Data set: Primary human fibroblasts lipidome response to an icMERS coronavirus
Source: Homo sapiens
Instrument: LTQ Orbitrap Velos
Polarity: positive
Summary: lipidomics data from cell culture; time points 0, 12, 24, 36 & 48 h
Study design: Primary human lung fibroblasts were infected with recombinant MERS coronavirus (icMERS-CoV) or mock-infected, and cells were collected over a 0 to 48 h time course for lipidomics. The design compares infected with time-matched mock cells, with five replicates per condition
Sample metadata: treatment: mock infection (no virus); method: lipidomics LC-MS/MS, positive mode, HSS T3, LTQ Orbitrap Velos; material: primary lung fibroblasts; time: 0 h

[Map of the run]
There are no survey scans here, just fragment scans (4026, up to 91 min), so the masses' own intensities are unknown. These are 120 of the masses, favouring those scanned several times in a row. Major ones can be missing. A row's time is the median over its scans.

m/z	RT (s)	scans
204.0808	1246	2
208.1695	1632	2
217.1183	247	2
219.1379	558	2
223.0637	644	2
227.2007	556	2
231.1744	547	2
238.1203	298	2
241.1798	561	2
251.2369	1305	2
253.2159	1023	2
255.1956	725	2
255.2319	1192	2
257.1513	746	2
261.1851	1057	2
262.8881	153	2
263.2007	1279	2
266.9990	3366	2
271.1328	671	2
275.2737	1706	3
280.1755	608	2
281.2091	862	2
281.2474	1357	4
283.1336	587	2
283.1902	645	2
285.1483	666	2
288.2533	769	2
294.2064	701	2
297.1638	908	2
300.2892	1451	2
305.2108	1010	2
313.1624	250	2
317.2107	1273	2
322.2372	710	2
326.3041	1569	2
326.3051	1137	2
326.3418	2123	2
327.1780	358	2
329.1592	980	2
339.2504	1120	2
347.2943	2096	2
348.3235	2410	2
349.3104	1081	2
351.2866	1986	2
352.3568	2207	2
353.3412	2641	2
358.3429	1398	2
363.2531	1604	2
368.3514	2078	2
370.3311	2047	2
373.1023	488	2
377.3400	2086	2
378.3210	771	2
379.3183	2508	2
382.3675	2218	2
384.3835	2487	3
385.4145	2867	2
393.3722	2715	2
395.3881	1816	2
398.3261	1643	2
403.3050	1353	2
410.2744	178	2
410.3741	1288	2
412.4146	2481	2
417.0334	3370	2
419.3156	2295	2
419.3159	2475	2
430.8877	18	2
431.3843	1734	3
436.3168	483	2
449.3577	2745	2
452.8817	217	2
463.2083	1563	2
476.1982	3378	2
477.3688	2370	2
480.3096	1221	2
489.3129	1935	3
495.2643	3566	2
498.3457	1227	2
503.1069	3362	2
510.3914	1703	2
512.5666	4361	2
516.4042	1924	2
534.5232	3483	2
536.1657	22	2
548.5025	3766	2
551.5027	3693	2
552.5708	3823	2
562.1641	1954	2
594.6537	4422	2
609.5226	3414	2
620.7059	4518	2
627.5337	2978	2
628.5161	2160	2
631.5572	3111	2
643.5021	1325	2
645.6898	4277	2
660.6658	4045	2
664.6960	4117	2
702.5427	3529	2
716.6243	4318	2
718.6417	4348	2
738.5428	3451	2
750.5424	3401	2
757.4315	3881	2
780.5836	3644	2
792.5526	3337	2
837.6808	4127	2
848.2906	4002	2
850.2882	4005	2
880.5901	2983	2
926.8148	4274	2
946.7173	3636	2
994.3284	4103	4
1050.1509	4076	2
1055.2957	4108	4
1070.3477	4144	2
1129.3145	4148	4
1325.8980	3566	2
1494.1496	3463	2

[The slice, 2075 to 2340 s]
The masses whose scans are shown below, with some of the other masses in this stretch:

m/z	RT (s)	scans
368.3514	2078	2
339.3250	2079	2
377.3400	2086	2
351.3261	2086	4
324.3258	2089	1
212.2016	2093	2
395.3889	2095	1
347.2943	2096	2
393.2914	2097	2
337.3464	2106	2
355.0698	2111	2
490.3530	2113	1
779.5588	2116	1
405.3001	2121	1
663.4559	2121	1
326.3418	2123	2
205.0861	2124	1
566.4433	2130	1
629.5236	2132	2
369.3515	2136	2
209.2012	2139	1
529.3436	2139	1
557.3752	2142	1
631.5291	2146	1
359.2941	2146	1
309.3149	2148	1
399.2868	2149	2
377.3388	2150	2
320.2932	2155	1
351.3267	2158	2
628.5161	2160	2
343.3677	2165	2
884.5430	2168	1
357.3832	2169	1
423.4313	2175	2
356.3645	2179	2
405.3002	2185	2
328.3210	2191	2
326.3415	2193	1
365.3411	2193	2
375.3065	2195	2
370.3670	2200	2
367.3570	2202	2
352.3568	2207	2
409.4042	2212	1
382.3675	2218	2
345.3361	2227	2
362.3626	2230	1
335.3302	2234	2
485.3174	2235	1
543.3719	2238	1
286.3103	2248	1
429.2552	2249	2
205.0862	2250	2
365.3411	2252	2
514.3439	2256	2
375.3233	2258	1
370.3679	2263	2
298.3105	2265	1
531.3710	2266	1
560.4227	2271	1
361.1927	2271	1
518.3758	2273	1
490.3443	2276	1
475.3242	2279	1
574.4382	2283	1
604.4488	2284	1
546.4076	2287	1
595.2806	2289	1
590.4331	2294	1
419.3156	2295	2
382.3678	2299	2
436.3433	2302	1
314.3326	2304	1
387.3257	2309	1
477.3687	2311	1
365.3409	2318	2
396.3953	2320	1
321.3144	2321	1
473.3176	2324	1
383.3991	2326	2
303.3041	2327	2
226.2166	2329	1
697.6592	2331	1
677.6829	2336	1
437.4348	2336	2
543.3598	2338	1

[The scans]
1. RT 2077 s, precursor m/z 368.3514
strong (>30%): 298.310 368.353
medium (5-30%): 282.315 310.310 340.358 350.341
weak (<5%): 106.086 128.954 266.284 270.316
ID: The ion is C23H46NO2+.
Peak formulas, by exact mass: 106.086 = C4H12NO2+ | 266.284 = C18H36N+ | 270.316 = C18H40N+ (loss of C5H6O2) | 282.315 = C19H40N+ (loss of C4H6O2) | 298.310 = C19H40NO+ (loss of C4H6O) | 310.310 = C20H40NO+ (loss of C3H6O) | 340.358 = C22H46NO+ (loss of CO) | 350.341 = C23H44NO+ (loss of H2O) | 368.353 = C23H46NO2+ (precursor)

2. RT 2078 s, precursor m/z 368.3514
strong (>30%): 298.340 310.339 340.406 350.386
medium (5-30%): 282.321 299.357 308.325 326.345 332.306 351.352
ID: The ion is C23H46NO2+. A better scan would help confirm this. Much of the strong signal is not assigned to this ion.

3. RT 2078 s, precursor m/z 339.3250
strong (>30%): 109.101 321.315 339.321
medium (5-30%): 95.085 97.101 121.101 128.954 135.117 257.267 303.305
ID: Ion C22H43O2+, likely [M+H]+ of C22H42O2; structure open.
Peak formulas, by exact mass: 95.085 = C7H11+ | 97.101 = C7H13+ | 109.101 = C8H13+ | 121.101 = C9H13+ | 135.117 = C10H15+ | 303.305 = C22H39+ (loss of 2 H2O) | 321.315 = C22H41O+ (loss of H2O)

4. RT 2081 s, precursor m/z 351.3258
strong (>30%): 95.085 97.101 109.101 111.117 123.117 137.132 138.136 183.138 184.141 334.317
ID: The ion is C23H43O2+. A better scan would help confirm this.
Peak formulas, by exact mass: 95.085 = C7H11+ | 97.101 = C7H13+ | 109.101 = C8H13+ | 111.117 = C8H15+ | 123.117 = C9H15+ | 137.132 = C10H17+ | 183.138 = C11H19O2+

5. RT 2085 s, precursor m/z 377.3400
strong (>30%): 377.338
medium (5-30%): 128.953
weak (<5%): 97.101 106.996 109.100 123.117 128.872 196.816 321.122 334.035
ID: By mass alone: 123.117 C9H15+, 97.101 C7H13+.

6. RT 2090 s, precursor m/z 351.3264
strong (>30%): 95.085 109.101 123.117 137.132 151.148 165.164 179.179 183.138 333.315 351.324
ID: The ion is C23H43O2+.
Peak formulas, by exact mass: 95.085 = C7H11+ | 109.101 = C8H13+ | 123.117 = C9H15+ | 137.132 = C10H17+ | 151.148 = C11H19+ | 165.164 = C12H21+ | 179.179 = C13H23+ | 183.138 = C11H19O2+ | 333.315 = C23H41O+ (loss of H2O) | 351.324 = C23H43O2+ (precursor)

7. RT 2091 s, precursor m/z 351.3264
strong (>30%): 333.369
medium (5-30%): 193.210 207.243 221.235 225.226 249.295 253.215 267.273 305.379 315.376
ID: The ion is C23H43O2+. A better scan would help confirm this. Much of the strong signal is not assigned to this ion.

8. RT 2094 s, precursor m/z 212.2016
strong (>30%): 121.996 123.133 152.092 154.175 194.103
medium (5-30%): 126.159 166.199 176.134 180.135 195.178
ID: Best ion formula, uncertain: C13H26NO+. A better scan would help confirm this. Much of the strong signal is not assigned to this ion.

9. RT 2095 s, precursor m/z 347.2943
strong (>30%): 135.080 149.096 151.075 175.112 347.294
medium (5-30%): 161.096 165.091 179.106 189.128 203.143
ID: The ion is C23H39O2+.
Peak formulas, by exact mass: 135.080 = C9H11O+ | 149.096 = C10H13O+ | 151.075 = C9H11O2+ | 161.096 = C11H13O+ | 165.091 = C10H13O2+ | 175.112 = C12H15O+ | 179.106 = C11H15O2+ | 189.128 = C13H17O+ | 203.143 = C14H19O+ | 347.294 = C23H39O2+ (precursor)

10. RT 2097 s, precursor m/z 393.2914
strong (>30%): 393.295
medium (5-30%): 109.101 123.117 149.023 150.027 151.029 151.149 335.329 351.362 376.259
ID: By mass alone: 123.117 C9H15+, 109.101 C8H13+.

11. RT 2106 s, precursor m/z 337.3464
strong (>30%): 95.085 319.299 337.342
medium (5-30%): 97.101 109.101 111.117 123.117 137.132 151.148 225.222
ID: By mass alone: 151.148 C11H19+, 137.132 C10H17+, 123.117 C9H15+, 111.117 C8H15+, 109.101 C8H13+, 97.101 C7H13+, 95.085 C7H11+.

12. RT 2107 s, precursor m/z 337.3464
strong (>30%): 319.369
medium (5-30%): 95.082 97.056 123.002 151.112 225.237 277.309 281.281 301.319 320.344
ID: The ion is C23H45O+. A better scan would help confirm this. Much of the strong signal is not assigned to this ion.

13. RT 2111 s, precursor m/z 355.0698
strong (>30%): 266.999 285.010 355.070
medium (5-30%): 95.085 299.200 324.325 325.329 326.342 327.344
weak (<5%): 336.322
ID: Reads as siloxane background ion.

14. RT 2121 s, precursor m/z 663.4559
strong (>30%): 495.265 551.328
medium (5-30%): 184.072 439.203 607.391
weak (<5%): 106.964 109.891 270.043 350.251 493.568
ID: [M+H]+ of C42H63O4P, probably Tris(2,4-di-tert-butylphenyl)phosphate, CC(C)(C)c1ccc(OP(=O)(Oc2ccc(C(C)(C)C)cc2C(C)(C)C)Oc2ccc(C(C)(C)C)cc2C(C)(C)C)c(C(C)(C)C)c1.
Candidates for C42H63O4P [M+H]+, with the chance of each: Tris(2,4-di-tert-butylphenyl)phosphate, CC(C)(C)c1ccc(OP(=O)(Oc2ccc(C(C)(C)C)cc2C(C)(C)C)Oc2ccc(C(C)(C)C)cc2C(C)(C)C)c(C(C)(C)C)c1, p=0.79 | tris(3,5-ditert-butylphenyl) phosphate, CC(C)(C)c1cc(OP(=O)(Oc2cc(C(C)(C)C)cc(C(C)(C)C)c2)Oc2cc(C(C)(C)C)cc(C(C)(C)C)c2)cc(C(C)(C)C)c1, p=0.04 | not listed, p=0.17
Peak formulas, by exact mass: 439.203 = C26H32O4P+ | 495.265 = C30H40O4P+ | 551.328 = C34H48O4P+ | 607.391 = C38H56O4P+ (loss of C4H8)

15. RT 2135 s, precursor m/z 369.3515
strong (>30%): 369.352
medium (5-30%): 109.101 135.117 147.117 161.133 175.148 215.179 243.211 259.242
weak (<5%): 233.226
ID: The ion is C27H45+.
Peak formulas, by exact mass: 109.101 = C8H13+ | 135.117 = C10H15+ | 147.117 = C11H15+ | 161.133 = C12H17+ | 175.148 = C13H19+ | 215.179 = C16H23+ | 233.226 = C17H29+ | 243.211 = C18H27+ | 259.242 = C19H31+ | 369.352 = C27H45+ (precursor)

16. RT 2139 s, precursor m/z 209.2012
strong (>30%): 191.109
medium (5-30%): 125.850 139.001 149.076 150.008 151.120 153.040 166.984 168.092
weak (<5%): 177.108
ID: Best ion formula, uncertain: C13H25N2+. A better scan would help confirm this. Much of the strong signal is not assigned to this ion.

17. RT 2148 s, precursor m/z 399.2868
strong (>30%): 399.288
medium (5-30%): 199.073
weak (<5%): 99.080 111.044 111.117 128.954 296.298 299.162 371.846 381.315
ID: Candidate ion formulas, none certain: C24H40NaO3+ 0.26. By mass alone: 111.117 C8H15+, 111.044 C6H7O2+, 99.080 C6H11O+.

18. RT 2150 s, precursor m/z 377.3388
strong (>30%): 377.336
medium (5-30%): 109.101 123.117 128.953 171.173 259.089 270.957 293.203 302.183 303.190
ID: By mass alone: 123.117 C9H15+, 109.101 C8H13+.

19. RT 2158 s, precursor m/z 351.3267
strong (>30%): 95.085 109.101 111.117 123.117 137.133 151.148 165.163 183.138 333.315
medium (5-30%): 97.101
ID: The ion is C23H43O2+.
Peak formulas, by exact mass: 95.085 = C7H11+ | 97.101 = C7H13+ | 109.101 = C8H13+ | 111.117 = C8H15+ | 123.117 = C9H15+ | 137.133 = C10H17+ | 151.148 = C11H19+ | 165.163 = C12H21+ | 183.138 = C11H19O2+ | 333.315 = C23H41O+ (loss of H2O)

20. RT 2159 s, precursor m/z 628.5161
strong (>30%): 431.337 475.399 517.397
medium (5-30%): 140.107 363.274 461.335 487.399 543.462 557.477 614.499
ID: Candidate ion formulas, none certain: C36H70NO7+ 0.30. By mass alone: 140.107 C8H14NO+.

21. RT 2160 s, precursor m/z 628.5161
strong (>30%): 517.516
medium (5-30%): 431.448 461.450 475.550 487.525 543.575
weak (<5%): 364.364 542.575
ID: Reads as inorganic or metal-containing ion.

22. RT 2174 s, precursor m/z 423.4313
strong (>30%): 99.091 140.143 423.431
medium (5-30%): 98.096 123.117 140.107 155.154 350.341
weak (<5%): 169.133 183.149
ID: Tentatively N-(2,2,6,6-tetramethylpiperidin-4-yl)octadecanamide, CCCCCCCCCCCCCCCCCC(=O)NC1CC(C)(C)NC(C)(C)C1 or a related isomer (C27H54N2O, [M+H]+).
Peak formulas, by exact mass: 98.096 = C6H12N+ | 99.091 = C5H11N2+ | 123.117 = C9H15+ | 140.107 = C8H14NO+ | 140.143 = C9H18N+ | 155.154 = C9H19N2+ | 169.133 = C9H17N2O+ | 183.149 = C10H19N2O+ | 350.341 = C23H44NO+ (loss of C4H11N) | 423.431 = C27H55N2O+ (precursor)

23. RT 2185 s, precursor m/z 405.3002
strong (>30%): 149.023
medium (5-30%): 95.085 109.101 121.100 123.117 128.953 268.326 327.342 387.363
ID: Best ion formula, uncertain: C25H41O4+.
Peak formulas, by exact mass: 95.085 = C7H11+ | 109.101 = C8H13+ | 121.100 = C9H13+ | 123.117 = C9H15+ | 149.023 = C8H5O3+

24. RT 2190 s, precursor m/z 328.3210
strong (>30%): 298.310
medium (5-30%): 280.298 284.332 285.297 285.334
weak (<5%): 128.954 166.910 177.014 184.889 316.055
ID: Best ion formula, uncertain: C20H42NO2+. A better scan would help confirm this.
Candidates for C20H41NO2 [M+H]+, with the chance of each: N,N-Dimethylsphingosine, CCCCCCCCCCCCCC=CC(O)C(CO)N(C)C, p=0.14 | not listed, p=0.86
Peak formulas, by exact mass: 280.298 = C19H38N+ (loss of CH4O2) | 284.332 = C19H42N+ (loss of CO2) | 298.310 = C19H40NO+ (loss of CH2O)

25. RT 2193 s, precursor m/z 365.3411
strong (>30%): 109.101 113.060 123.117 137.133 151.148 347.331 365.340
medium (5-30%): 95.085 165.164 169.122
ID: The ion is C24H45O2+.
Peak formulas, by exact mass: 95.085 = C7H11+ | 109.101 = C8H13+ | 113.060 = C6H9O2+ | 123.117 = C9H15+ | 137.133 = C10H17+ | 151.148 = C11H19+ | 165.164 = C12H21+ | 169.122 = C10H17O2+ | 347.331 = C24H43O+ (loss of H2O) | 365.340 = C24H45O2+ (precursor)

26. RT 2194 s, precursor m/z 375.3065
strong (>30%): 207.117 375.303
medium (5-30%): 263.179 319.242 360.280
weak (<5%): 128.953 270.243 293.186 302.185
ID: Best ion formula, uncertain: C28H39+.
Peak formulas, by exact mass: 207.117 = C16H15+ | 263.179 = C20H23+ | 319.242 = C24H31+ (loss of C4H8) | 360.280 = C27H36+• | 375.303 = C28H39+ (precursor)

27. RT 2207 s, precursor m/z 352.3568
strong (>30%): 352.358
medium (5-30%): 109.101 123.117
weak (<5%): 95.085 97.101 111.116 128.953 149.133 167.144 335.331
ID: The ion is C23H46NO+.
Peak formulas, by exact mass: 95.085 = C7H11+ | 97.101 = C7H13+ | 109.101 = C8H13+ | 111.116 = C8H15+ | 123.117 = C9H15+ | 149.133 = C11H17+ | 167.144 = C11H19O+ | 335.331 = C23H43O+ (loss of NH3) | 352.358 = C23H46NO+ (precursor)

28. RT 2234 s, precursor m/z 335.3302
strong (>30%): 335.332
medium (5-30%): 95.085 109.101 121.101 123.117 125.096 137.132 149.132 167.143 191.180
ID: The ion is C23H43O+.
Peak formulas, by exact mass: 95.085 = C7H11+ | 109.101 = C8H13+ | 121.101 = C9H13+ | 123.117 = C9H15+ | 125.096 = C8H13O+ | 137.132 = C10H17+ | 149.132 = C11H17+ | 167.143 = C11H19O+ | 191.180 = C14H23+ | 335.332 = C23H43O+ (precursor)

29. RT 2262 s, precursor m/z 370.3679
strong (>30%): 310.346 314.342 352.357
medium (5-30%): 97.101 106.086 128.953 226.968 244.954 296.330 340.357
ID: The ion is C23H48NO2+.
Peak formulas, by exact mass: 97.101 = C7H13+ | 106.086 = C4H12NO2+ | 296.330 = C20H42N+ (loss of C3H6O2) | 310.346 = C21H44N+ (loss of C2H4O2) | 314.342 = C20H44NO+ (loss of C3H4O) | 340.357 = C22H46NO+ (loss of CH2O) | 352.357 = C23H46NO+ (loss of H2O)

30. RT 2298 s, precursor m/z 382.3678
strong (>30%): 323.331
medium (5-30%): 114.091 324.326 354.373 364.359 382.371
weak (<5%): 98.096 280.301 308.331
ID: Ion C24H48NO2+, likely [M+H]+ of C24H47NO2; structure open.
Peak formulas, by exact mass: 114.091 = C6H12NO+ | 323.331 = C22H43O+ (loss of C2H5NO) | 324.326 = C21H42NO+ (loss of C3H6O) | 354.373 = C23H48NO+ (loss of CO) | 382.371 = C24H48NO2+ (precursor)

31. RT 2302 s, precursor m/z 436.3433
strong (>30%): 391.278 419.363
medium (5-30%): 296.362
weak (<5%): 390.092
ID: Best ion formula, uncertain: C26H46NO4+. A better scan would help confirm this. Much of the strong signal is not assigned to this ion.

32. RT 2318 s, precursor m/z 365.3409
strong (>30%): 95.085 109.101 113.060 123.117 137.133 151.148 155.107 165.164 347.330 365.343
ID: The ion is C24H45O2+.
Peak formulas, by exact mass: 95.085 = C7H11+ | 109.101 = C8H13+ | 113.060 = C6H9O2+ | 123.117 = C9H15+ | 137.133 = C10H17+ | 151.148 = C11H19+ | 155.107 = C9H15O2+ | 165.164 = C12H21+ | 347.330 = C24H43O+ (loss of H2O) | 365.343 = C24H45O2+ (precursor)

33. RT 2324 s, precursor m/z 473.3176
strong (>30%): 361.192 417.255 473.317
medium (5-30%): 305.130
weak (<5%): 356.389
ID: Ion C29H46O3P+, likely [M+H]+ of C29H45O3P; structure open. Class: Benzene and substituted derivatives.
Peak formulas, by exact mass: 305.130 = C17H22O3P+ | 361.192 = C21H30O3P+ | 417.255 = C25H38O3P+ (loss of C4H8) | 473.317 = C29H46O3P+ (precursor)

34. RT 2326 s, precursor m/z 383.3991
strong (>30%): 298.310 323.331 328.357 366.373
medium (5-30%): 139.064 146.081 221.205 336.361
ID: Ion C24H51N2O+, likely [M+H]+ of C24H50N2O; structure open.
Candidates for C24H50N2O [M+H]+, with the chance of each: CCCCCCCCCCCCCCCCCCNCCCCNC(C)=O, p=0.11 | CCCCCCCCCCCCCCCCCCC(=O)NCCCCCN (in silico), p=0.07 | N-(2-aminoethyl)docosanamide, CCCCCCCCCCCCCCCCCCCCCC(=O)NCCN, p=0.04 | not listed, p=0.78
Peak formulas, by exact mass: 298.310 = C19H40NO+ (loss of C5H11N) | 323.331 = C22H43O+ (loss of C2H8N2) | 328.357 = C21H46NO+ (loss of C3H5N) | 366.373 = C24H48NO+ (loss of NH3)

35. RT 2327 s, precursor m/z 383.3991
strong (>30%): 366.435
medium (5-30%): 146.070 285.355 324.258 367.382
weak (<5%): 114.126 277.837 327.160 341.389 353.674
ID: The ion is C24H51N2O+. A better scan would help confirm this. Much of the strong signal is not assigned to this ion.

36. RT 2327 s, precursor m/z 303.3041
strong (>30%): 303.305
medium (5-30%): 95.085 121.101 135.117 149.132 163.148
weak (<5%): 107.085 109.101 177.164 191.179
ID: The ion is C22H39+.
Candidates for C22H38 [M+H]+, with the chance of each: CCC=CCC=CCC=CCC=CCCCCCCCCC (in silico), p=0.11 | not listed, p=0.89
Peak formulas, by exact mass: 95.085 = C7H11+ | 107.085 = C8H11+ | 109.101 = C8H13+ | 121.101 = C9H13+ | 135.117 = C10H15+ | 149.132 = C11H17+ | 163.148 = C12H19+ | 177.164 = C13H21+ | 191.179 = C14H23+ | 303.305 = C22H39+ (precursor)

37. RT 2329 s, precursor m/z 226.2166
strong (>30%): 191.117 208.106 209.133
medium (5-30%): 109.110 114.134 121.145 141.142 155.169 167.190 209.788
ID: Best ion formula, uncertain: C14H28NO+. A better scan would help confirm this. Much of the strong signal is not assigned to this ion.

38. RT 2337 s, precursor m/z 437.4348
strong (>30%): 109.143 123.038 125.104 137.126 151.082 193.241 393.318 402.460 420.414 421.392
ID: Best ion formula, uncertain: C29H57O2+. A better scan would help confirm this. Much of the strong signal is not assigned to this ion.

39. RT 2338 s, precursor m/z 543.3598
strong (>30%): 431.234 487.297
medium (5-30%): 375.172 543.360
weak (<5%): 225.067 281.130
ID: Ion C33H52O4P+, likely [M+H]+ of C33H51O4P; structure open.
Peak formulas, by exact mass: 375.172 = C21H28O4P+ | 431.234 = C25H36O4P+ | 487.297 = C29H44O4P+ (loss of C4H8) | 543.360 = C33H52O4P+ (precursor)

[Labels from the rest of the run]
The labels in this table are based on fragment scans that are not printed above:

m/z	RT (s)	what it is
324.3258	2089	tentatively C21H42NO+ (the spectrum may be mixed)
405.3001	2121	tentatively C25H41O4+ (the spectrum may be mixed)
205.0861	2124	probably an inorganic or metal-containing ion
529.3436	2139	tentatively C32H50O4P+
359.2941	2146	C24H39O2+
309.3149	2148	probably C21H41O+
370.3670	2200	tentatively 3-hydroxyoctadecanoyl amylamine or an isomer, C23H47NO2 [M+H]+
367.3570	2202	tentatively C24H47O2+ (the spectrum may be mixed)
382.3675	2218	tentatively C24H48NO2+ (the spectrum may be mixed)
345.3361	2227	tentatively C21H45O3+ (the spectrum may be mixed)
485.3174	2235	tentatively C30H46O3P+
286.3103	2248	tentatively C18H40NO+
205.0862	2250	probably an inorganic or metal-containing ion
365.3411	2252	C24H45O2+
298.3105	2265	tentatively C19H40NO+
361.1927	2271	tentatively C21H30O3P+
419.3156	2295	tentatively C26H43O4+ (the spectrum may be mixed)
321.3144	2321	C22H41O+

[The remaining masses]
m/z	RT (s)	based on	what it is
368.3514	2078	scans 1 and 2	C23H46NO2+
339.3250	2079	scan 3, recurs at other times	probably C22H42O2 [M+H]+ (perhaps background, or a peak's tail)
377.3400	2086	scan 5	not assigned
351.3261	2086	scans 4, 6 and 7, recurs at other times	probably C23H43O2+ (perhaps background, or a peak's tail)
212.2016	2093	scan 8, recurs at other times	tentatively C13H26NO+ (the spectrum may be mixed) (perhaps background, or a peak's tail)
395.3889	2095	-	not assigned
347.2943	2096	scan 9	C23H39O2+
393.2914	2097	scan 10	not assigned
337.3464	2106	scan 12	probably C23H45O+ (the spectrum may be mixed)
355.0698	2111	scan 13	probably a siloxane background ion
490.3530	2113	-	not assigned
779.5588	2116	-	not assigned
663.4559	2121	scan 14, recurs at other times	likely Tris(2,4-di-tert-butylphenyl)phosphate, C42H63O4P [M+H]+, usually a lab contaminant (perhaps background, or a peak's tail)
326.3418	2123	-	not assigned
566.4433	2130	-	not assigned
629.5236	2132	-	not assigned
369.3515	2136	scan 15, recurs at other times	C27H45+ (perhaps background, or a peak's tail)
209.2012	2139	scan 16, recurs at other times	tentatively C13H25N2+ (the spectrum may be mixed) (perhaps background, or a peak's tail)
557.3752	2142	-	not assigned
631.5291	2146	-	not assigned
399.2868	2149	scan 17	not assigned
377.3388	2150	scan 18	not assigned
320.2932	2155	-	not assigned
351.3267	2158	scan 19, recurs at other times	C23H43O2+ (perhaps background, or a peak's tail)
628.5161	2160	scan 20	not assigned
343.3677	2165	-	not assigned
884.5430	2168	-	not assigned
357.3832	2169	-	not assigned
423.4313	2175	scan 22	tentatively N-(2,2,6,6-tetramethylpiperidin-4-yl)octadecanamide or an isomer, C27H54N2O [M+H]+, usually a lab contaminant
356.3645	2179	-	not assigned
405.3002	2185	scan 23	tentatively C25H41O4+
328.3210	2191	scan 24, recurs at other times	tentatively C20H42NO2+ (perhaps background, or a peak's tail)
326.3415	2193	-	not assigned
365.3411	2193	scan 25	C24H45O2+
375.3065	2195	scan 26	tentatively C28H39+
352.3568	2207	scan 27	C23H46NO+
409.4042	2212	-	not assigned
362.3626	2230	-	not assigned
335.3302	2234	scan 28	C23H43O+
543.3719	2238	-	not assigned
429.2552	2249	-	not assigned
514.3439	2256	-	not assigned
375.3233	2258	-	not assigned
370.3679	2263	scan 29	C23H48NO2+
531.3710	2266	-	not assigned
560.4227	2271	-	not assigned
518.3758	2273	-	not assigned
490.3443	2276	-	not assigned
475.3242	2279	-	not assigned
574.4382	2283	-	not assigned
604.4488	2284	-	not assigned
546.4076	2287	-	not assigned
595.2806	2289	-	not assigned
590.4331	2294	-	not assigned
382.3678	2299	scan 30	probably C24H47NO2 [M+H]+
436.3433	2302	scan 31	tentatively C26H46NO4+ (the spectrum may be mixed)
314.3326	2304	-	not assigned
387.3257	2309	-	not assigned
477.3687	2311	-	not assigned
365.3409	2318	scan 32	C24H45O2+
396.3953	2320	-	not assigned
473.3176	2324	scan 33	probably C29H45O3P [M+H]+
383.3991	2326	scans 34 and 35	probably C24H50N2O [M+H]+
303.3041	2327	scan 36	C22H39+
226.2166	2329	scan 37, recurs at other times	tentatively C14H28NO+ (the spectrum may be mixed) (perhaps background, or a peak's tail)
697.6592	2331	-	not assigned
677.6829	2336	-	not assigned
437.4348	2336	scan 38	tentatively C29H57O2+ (the spectrum may be mixed)
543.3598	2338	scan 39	probably C33H51O4P [M+H]+